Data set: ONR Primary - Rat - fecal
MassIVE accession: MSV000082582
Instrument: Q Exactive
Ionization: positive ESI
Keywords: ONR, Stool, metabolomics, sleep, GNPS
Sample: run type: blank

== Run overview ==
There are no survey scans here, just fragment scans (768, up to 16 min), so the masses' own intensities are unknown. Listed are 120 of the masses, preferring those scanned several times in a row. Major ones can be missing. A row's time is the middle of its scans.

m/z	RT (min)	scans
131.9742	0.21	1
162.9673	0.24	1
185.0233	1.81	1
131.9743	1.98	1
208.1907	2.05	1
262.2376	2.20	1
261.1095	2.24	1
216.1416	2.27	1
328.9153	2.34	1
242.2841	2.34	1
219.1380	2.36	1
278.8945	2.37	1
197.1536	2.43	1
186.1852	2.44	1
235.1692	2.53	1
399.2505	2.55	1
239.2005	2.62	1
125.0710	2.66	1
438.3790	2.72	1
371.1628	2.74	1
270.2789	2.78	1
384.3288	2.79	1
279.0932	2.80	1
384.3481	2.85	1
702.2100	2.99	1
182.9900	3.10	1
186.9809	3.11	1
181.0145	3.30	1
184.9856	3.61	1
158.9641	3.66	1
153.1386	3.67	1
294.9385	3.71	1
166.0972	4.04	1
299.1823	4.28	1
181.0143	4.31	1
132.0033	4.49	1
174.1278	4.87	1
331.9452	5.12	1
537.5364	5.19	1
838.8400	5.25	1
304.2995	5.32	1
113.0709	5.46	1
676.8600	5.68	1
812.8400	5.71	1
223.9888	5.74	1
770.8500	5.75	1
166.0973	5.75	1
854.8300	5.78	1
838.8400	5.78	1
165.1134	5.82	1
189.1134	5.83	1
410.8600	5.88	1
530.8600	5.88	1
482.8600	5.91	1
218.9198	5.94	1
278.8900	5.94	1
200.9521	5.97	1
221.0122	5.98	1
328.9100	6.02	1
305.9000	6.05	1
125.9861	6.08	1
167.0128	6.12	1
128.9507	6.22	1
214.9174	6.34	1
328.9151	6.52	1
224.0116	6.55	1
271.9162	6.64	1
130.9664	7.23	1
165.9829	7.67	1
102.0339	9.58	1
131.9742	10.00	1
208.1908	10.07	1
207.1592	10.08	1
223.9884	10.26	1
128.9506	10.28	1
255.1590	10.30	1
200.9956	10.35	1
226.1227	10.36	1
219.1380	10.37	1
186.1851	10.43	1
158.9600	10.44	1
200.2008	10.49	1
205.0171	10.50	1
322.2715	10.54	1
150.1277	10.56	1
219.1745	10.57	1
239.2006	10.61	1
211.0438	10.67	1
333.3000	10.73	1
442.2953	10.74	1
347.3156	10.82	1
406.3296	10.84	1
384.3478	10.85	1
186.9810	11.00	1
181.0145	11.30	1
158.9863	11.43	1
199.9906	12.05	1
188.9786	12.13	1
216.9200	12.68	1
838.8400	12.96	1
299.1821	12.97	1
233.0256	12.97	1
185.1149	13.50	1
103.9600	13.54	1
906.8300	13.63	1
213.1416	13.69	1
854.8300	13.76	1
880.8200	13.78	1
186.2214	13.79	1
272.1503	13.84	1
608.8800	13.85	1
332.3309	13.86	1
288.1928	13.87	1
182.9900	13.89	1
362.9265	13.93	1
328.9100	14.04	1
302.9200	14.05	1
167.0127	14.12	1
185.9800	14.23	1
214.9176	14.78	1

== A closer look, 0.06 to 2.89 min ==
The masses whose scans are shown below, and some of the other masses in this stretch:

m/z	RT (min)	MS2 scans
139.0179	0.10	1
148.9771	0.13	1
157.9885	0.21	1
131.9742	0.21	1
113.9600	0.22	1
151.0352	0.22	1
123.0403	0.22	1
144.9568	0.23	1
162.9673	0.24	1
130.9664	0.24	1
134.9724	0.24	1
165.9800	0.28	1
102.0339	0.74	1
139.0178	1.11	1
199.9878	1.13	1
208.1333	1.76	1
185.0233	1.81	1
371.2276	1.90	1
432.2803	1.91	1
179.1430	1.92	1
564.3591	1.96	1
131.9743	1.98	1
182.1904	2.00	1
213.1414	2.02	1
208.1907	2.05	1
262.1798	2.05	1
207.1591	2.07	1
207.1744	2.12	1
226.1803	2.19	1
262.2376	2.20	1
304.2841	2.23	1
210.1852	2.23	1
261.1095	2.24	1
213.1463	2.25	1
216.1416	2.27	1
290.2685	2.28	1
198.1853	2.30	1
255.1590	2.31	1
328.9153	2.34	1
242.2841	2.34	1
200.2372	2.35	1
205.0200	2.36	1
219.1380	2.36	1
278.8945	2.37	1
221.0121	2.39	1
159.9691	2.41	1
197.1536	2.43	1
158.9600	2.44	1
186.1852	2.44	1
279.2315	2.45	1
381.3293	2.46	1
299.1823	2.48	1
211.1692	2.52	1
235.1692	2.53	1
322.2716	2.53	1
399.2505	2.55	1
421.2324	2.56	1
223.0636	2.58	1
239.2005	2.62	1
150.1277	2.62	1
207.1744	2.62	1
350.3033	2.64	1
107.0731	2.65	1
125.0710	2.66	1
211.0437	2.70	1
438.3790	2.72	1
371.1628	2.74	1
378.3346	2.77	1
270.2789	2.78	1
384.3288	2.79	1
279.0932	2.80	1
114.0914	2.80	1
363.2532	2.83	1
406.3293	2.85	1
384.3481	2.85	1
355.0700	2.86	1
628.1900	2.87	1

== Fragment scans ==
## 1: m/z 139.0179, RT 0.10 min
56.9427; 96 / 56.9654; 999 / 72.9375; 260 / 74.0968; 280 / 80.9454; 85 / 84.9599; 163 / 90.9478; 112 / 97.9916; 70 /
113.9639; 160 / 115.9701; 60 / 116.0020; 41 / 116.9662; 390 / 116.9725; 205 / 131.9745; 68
Reads as inorganic or metal-containing ion.

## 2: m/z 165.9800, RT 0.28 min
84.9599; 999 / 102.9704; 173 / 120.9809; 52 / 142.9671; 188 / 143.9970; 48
Reads as inorganic or metal-containing ion.

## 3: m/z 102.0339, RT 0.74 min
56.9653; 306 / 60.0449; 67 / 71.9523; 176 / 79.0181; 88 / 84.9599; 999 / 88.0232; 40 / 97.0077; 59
No confident formula. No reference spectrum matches.

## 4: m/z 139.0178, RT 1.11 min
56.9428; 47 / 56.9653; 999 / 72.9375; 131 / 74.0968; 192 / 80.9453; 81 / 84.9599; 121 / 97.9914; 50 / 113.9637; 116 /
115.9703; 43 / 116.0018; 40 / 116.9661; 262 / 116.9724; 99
Reads as inorganic or metal-containing ion.

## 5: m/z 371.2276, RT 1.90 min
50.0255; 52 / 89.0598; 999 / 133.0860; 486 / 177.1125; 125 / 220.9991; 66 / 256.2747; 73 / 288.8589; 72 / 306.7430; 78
Likely Octaethylene glycol, OCCOCCOCCOCCOCCOCCOCCOCCO (C16H34O9, [M+H]+).
Peak formulas, by exact mass: 89.0598 = C4H9O2+; 133.0860 = C6H13O3+; 177.1125 = C8H17O4+
Possible structures for C16H34O9 [M+H]+ (probability): Octaethylene glycol, OCCOCCOCCOCCOCCOCCOCCOCCO 90%; other 10%

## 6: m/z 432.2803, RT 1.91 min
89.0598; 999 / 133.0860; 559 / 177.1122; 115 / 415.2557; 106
[M+NH4]+ of C18H38O10: Nonaethylene glycol, OCCOCCOCCOCCOCCOCCOCCOCCOCCO, or an isomer much like it. Class: Organooxygen compounds.
Peak formulas, by exact mass: 89.0598 = C4H9O2+; 133.0860 = C6H13O3+; 177.1122 = C8H17O4+; 415.2557 = C18H39O10+ loss of NH3
Possible structures for C18H38O10 [M+NH4]+ (probability): Nonaethylene glycol, OCCOCCOCCOCCOCCOCCOCCOCCOCCO 44%; other 56%

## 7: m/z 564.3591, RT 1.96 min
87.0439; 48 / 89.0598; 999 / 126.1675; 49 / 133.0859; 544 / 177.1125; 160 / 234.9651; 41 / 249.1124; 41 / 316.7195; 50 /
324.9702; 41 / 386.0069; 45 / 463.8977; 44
Likely dodecaethylene glycol, OCCOCCOCCOCCOCCOCCOCCOCCOCCOCCOCCOCCO (C24H50O13, [M+NH4]+).
Peak formulas, by exact mass: 87.0439 = C4H7O2+; 89.0598 = C4H9O2+; 133.0859 = C6H13O3+; 177.1125 = C8H17O4+; 249.1124 = C14H17O4+
Possible structures for C24H50O13 [M+NH4]+ (probability): dodecaethylene glycol, OCCOCCOCCOCCOCCOCCOCCOCCOCCOCCOCCOCCO 76%; other 24%

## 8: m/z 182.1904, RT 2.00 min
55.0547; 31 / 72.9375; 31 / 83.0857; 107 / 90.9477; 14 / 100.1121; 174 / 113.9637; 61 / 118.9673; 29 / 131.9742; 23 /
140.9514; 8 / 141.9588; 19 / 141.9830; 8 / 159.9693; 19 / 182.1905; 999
The ion is C12H24N+. Class: Organonitrogen compounds.
Peak formulas, by exact mass: 55.0547 = C4H7+; 83.0857 = C6H11+ loss of C6H13N; 100.1121 = C6H14N+ loss of C6H10; 182.1905 = C12H24N+ precursor

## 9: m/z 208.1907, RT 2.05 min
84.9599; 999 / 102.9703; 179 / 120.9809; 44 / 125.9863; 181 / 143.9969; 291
Ion formula probably C10H26NO3+. This spectrum alone may not be enough to confirm it. Some main peaks are unassigned, so the spectrum may be mixed.

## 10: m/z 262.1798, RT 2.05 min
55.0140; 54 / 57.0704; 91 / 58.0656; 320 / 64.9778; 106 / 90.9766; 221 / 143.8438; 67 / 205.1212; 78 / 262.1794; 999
Ion formula probably C16H24NO2+. Another ion of the same compound would help confirm this.

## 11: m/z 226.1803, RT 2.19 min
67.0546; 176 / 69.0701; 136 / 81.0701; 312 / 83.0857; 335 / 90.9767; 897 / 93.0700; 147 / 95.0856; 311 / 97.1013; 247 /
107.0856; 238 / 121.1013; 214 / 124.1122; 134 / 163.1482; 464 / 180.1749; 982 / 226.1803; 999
Ion formula probably C13H24NO2+.
Peak formulas, by exact mass: 67.0546 = C5H7+; 69.0701 = C5H9+; 81.0701 = C6H9+; 83.0857 = C6H11+; 93.0700 = C7H9+; 95.0856 = C7H11+; 97.1013 = C7H13+; 107.0856 = C8H11+; 121.1013 = C9H13+; 124.1122 = C8H14N+; 163.1482 = C12H19+ loss of CH5NO2; 180.1749 = C12H22N+ loss of CH2O2; 226.1803 = C13H24NO2+ precursor

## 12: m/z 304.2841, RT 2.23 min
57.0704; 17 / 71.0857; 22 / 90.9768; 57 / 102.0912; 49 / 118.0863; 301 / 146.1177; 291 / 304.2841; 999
Ion C17H38NO3+, likely [M+H]+ of C17H37NO3; structure open.
Peak formulas, by exact mass: 57.0704 = C4H9+; 71.0857 = C5H11+; 102.0912 = C5H12NO+; 118.0863 = C5H12NO2+; 146.1177 = C7H16NO2+; 304.2841 = C17H38NO3+ precursor
Possible structures for C17H37NO3 [M+H]+ (probability): 2-[3-decoxypropyl(2-hydroxyethyl)amino]ethanol, CCCCCCCCCCOCCCN(CCO)CCO 19%; 2-[2-hydroxyethyl-[3-(8-methylnonoxy)propyl]amino]ethanol, CC(C)CCCCCCCOCCCN(CCO)CCO 9%; other 72%

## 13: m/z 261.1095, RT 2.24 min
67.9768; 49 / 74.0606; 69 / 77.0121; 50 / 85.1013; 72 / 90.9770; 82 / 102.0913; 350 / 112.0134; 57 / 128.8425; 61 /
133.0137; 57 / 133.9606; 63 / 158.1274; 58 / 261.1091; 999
No confident formula. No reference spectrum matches.

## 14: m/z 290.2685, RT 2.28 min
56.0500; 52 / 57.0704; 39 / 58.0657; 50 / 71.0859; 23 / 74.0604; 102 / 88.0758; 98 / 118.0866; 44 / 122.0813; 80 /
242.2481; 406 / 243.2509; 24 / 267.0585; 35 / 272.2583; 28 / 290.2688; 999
The ion is C16H36NO3+. Class: Organonitrogen compounds.
Peak formulas, by exact mass: 56.0500 = C3H6N+; 57.0704 = C4H9+; 58.0657 = C3H8N+; 71.0859 = C5H11+; 74.0604 = C3H8NO+; 88.0758 = C4H10NO+; 118.0866 = C5H12NO2+; 122.0813 = C4H12NO3+; 242.2481 = C15H32NO+ loss of CH4O2; 272.2583 = C16H34NO2+ loss of H2O; 290.2688 = C16H36NO3+ precursor

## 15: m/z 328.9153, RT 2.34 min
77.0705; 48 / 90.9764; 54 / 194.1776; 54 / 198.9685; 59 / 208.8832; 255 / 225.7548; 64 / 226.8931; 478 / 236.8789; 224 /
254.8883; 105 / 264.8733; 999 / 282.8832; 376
Reads as inorganic or metal-containing ion.

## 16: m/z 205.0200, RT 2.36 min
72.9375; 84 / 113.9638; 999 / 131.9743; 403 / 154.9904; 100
Reads as inorganic or metal-containing ion.

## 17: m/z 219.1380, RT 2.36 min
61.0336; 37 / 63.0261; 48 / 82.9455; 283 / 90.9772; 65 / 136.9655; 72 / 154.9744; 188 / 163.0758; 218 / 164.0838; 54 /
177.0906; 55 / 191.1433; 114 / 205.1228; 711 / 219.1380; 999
The ion is C14H19O2+. This scan alone may not settle the call.
Peak formulas, by exact mass: 163.0758 = C10H11O2+ loss of C4H8; 177.0906 = C11H13O2+ loss of C3H6; 191.1433 = C13H19O+ loss of CO; 205.1228 = C13H17O2+ loss of CH2; 219.1380 = C14H19O2+ precursor

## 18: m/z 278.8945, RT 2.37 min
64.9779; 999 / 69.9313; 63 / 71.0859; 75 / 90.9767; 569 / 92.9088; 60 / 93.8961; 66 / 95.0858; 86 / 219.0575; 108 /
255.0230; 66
No confident formula. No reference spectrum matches.

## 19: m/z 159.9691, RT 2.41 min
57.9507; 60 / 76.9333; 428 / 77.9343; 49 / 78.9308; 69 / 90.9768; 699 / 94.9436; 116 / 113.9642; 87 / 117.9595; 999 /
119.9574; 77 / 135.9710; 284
Reads as inorganic or metal-containing ion.

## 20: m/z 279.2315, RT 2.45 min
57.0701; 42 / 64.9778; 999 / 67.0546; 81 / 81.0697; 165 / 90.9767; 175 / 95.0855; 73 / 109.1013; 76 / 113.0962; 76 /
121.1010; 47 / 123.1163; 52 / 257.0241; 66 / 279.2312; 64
The ion is C18H31O2+. This scan alone may not settle the call. Some main peaks are unassigned, so the spectrum may be mixed.

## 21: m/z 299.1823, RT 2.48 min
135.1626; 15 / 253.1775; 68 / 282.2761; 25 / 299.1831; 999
Ion formula probably C14H28NaO5+. Another ion of the same compound would help confirm this.
Peak formulas, by exact mass: 253.1775 = C13H26NaO3+ loss of CH2O2; 299.1831 = C14H28NaO5+ precursor

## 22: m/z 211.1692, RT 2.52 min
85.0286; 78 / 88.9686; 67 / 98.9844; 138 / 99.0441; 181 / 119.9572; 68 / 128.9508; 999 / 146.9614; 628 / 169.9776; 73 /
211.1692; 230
The ion is C13H23O2+. This scan alone may not settle the call. Some main peaks are unassigned, so the spectrum may be mixed.

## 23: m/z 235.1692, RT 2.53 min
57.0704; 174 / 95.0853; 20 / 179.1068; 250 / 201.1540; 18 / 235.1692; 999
Tentatively 3,5-Ditert-butyl-4-hydroxybenzaldehyde, CC(C)(C)c1cc(C=O)cc(C(C)(C)C)c1O (C15H22O2, [M+H]+).
Peak formulas, by exact mass: 57.0704 = C4H9+; 95.0853 = C7H11+; 179.1068 = C11H15O2+ loss of C4H8; 235.1692 = C15H23O2+ precursor
Possible structures for C15H22O2 [M+H]+ (probability): 3,5-Ditert-butyl-4-hydroxybenzaldehyde, CC(C)(C)c1cc(C=O)cc(C(C)(C)C)c1O 55%; 3,5-Di-tert-butylsalicylaldehyde, CC(C)(C)c1cc(C=O)c(O)c(C(C)(C)C)c1 6%; other 39%

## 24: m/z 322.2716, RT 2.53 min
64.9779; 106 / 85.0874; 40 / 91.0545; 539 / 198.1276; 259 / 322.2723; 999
The ion is C18H37NNaO2+. Another ion of the same compound would help confirm this.
Peak formulas, by exact mass: 91.0545 = C7H7+; 322.2723 = C18H37NNaO2+ precursor

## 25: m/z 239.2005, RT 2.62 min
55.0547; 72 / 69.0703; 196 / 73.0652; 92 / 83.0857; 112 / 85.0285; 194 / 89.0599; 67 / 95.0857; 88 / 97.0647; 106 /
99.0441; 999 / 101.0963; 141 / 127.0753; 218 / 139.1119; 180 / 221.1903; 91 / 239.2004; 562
The ion is C15H27O2+.
Peak formulas, by exact mass: 55.0547 = C4H7+; 69.0703 = C5H9+; 73.0652 = C4H9O+; 83.0857 = C6H11+; 85.0285 = C4H5O2+; 95.0857 = C7H11+; 97.0647 = C6H9O+; 99.0441 = C5H7O2+; 101.0963 = C6H13O+; 127.0753 = C7H11O2+; 139.1119 = C9H15O+; 221.1903 = C15H25O+ loss of H2O; 239.2004 = C15H27O2+ precursor

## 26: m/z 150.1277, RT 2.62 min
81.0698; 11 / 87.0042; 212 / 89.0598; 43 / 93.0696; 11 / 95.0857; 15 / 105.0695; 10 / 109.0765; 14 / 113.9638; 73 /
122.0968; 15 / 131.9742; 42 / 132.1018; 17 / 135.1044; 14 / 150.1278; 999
Ion formula probably C10H16N+.

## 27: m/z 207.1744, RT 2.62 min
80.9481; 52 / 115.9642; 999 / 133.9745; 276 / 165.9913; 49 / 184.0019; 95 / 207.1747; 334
Ion formula probably C14H23O+. This spectrum alone may not be enough to confirm it. Some main peaks are unassigned, so the spectrum may be mixed.

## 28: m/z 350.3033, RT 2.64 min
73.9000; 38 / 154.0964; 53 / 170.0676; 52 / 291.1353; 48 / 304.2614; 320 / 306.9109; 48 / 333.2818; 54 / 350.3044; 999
Ion formula probably C20H41NNaO2+.
Peak formulas, by exact mass: 304.2614 = C18H35NNaO+ loss of C2H6O; 350.3044 = C20H41NNaO2+ precursor
Possible structures for C20H41NO2 [M+Na]+ (probability): NAE 18:0, CCCCCCCCCCCCCCCCCC(=O)NCCO 18%; other 82%

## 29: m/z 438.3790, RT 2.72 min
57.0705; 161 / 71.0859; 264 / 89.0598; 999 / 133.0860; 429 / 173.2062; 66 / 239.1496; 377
Ion C23H52NO6+, likely [M+NH4]+ of C23H48O6; structure open. Class: Organooxygen compounds.
Peak formulas, by exact mass: 57.0705 = C4H9+; 71.0859 = C5H11+; 239.1496 = C10H23O6+

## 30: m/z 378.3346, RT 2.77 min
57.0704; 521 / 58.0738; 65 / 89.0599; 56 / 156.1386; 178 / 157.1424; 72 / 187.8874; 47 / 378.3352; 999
Ion C22H45NNaO2+, likely [M+Na]+ of C22H45NO2; structure open. Another ion of the same compound would help confirm this.
Peak formulas, by exact mass: 57.0704 = C4H9+; 156.1386 = C9H18NO+; 378.3352 = C22H45NNaO2+ precursor

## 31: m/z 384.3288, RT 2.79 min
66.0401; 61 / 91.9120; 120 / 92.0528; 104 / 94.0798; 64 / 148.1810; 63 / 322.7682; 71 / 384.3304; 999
Ion formula probably C23H46NOS+. This scan alone may not settle the call.

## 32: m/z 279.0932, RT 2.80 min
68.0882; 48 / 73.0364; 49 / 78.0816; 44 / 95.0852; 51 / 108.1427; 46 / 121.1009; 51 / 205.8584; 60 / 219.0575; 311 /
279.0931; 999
The ion is C18H16OP+. This scan alone may not settle the call.

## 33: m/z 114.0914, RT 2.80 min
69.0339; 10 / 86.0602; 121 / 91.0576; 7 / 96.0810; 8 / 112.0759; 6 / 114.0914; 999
The ion is C6H12NO+.
Peak formulas, by exact mass: 69.0339 = C4H5O+ loss of C2H7N; 86.0602 = C4H8NO+ loss of C2H4; 96.0810 = C6H10N+ loss of H2O; 114.0914 = C6H12NO+ precursor

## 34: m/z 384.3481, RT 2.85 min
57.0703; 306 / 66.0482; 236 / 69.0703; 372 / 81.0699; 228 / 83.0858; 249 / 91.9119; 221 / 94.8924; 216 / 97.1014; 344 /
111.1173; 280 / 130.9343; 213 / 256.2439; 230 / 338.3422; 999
Ion C23H46NO3+, likely [M+H]+ of C23H45NO3; structure open.
Peak formulas, by exact mass: 57.0703 = C4H9+; 69.0703 = C5H9+; 81.0699 = C6H9+; 83.0858 = C6H11+; 97.1014 = C7H13+; 111.1173 = C8H15+; 338.3422 = C22H44NO+ loss of CH2O2
Possible structures for C23H45NO3 [M+H]+ (probability): Serinolamide A, CCCCCCCCCCCCCC=CCCC(=O)N(C)C(CO)COC 16%; other 84%

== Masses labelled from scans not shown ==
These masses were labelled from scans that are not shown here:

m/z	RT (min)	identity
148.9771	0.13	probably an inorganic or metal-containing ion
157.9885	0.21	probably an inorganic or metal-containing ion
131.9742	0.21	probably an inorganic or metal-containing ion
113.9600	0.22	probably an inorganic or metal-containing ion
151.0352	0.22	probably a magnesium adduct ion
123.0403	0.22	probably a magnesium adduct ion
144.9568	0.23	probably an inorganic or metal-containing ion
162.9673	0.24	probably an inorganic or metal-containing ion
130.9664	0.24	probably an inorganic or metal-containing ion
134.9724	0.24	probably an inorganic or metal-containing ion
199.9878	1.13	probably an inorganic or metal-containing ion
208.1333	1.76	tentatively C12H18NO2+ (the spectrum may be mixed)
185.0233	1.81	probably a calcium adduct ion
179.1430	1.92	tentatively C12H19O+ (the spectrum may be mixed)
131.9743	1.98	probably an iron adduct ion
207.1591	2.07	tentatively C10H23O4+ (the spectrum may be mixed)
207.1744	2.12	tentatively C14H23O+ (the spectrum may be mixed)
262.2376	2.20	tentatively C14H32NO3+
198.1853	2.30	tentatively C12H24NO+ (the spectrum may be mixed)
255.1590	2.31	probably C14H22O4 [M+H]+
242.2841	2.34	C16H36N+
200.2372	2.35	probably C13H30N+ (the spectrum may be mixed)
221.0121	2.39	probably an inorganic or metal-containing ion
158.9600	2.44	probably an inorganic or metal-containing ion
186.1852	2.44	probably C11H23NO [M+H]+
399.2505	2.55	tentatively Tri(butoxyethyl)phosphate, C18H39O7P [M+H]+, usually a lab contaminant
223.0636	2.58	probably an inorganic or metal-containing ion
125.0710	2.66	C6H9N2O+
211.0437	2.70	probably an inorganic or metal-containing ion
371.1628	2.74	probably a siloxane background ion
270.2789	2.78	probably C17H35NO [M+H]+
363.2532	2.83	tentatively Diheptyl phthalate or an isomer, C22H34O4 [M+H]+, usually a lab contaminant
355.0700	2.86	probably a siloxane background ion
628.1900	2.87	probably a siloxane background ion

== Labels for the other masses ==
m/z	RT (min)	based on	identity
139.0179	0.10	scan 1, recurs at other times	probably an inorganic or metal-containing ion (perhaps background, or a peak's tail)
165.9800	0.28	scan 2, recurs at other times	probably an inorganic or metal-containing ion (perhaps background, or a peak's tail)
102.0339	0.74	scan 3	unknown
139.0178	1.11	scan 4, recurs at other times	probably an inorganic or metal-containing ion (perhaps background, or a peak's tail)
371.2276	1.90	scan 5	likely Octaethylene glycol, C16H34O9 [M+H]+, usually a lab contaminant
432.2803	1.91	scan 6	Nonaethylene glycol or an isomer, C18H38O10 [M+NH4]+, usually a lab contaminant
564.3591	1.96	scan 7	likely dodecaethylene glycol, C24H50O13 [M+NH4]+, usually a lab contaminant
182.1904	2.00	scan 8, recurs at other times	C12H24N+ (perhaps background, or a peak's tail)
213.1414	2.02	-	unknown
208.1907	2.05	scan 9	tentatively C10H26NO3+ (the spectrum may be mixed)
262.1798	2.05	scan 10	tentatively C16H24NO2+
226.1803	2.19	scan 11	tentatively C13H24NO2+
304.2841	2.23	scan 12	probably C17H37NO3 [M+H]+
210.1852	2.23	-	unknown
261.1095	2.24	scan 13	unknown
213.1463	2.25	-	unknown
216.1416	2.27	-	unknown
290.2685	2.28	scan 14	C16H36NO3+
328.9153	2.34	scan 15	probably an inorganic or metal-containing ion
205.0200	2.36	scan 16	probably an inorganic or metal-containing ion
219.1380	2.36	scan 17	probably C14H19O2+
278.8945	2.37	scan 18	unknown
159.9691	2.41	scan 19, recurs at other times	probably an inorganic or metal-containing ion (perhaps background, or a peak's tail)
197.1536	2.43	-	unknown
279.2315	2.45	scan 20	probably C18H31O2+ (the spectrum may be mixed)
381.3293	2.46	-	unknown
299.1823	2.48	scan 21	tentatively C14H28NaO5+
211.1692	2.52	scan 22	probably C13H23O2+ (the spectrum may be mixed)
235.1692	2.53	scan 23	tentatively 3,5-Ditert-butyl-4-hydroxybenzaldehyde, C15H22O2 [M+H]+, usually a lab contaminant
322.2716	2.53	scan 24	probably C18H37NNaO2+
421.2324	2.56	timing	probably [M+Na]+ of the molecule that gives 399.2505 (tentatively Tri(butoxyethyl)phosphate), usually a lab contaminant
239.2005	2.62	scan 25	C15H27O2+
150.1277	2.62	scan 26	tentatively C10H16N+
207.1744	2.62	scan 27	tentatively C14H23O+ (the spectrum may be mixed)
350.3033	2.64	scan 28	tentatively C20H41NNaO2+
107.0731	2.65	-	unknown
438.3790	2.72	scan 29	probably C23H48O6 [M+NH4]+
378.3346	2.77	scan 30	probably C22H45NO2 [M+Na]+
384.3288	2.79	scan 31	tentatively C23H46NOS+
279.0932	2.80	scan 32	probably C18H16OP+
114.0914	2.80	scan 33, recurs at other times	C6H12NO+ (perhaps background, or a peak's tail)
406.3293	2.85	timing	probably [M+Na]+ of the molecule that gives 384.3481 (C23H45NO3)
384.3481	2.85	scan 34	probably C23H45NO3 [M+H]+

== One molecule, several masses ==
- At 2.55 min, 2 masses probably come from one molecule, tentatively Tri(butoxyethyl)phosphate (C18H39O7P), usually a lab contaminant: 399.2505 [M+H]+ and 421.2324 [M+Na]+.
- At 2.85 min, 2 masses probably come from one molecule, C23H45NO3: 384.3481 [M+H]+ and 406.3293 [M+Na]+.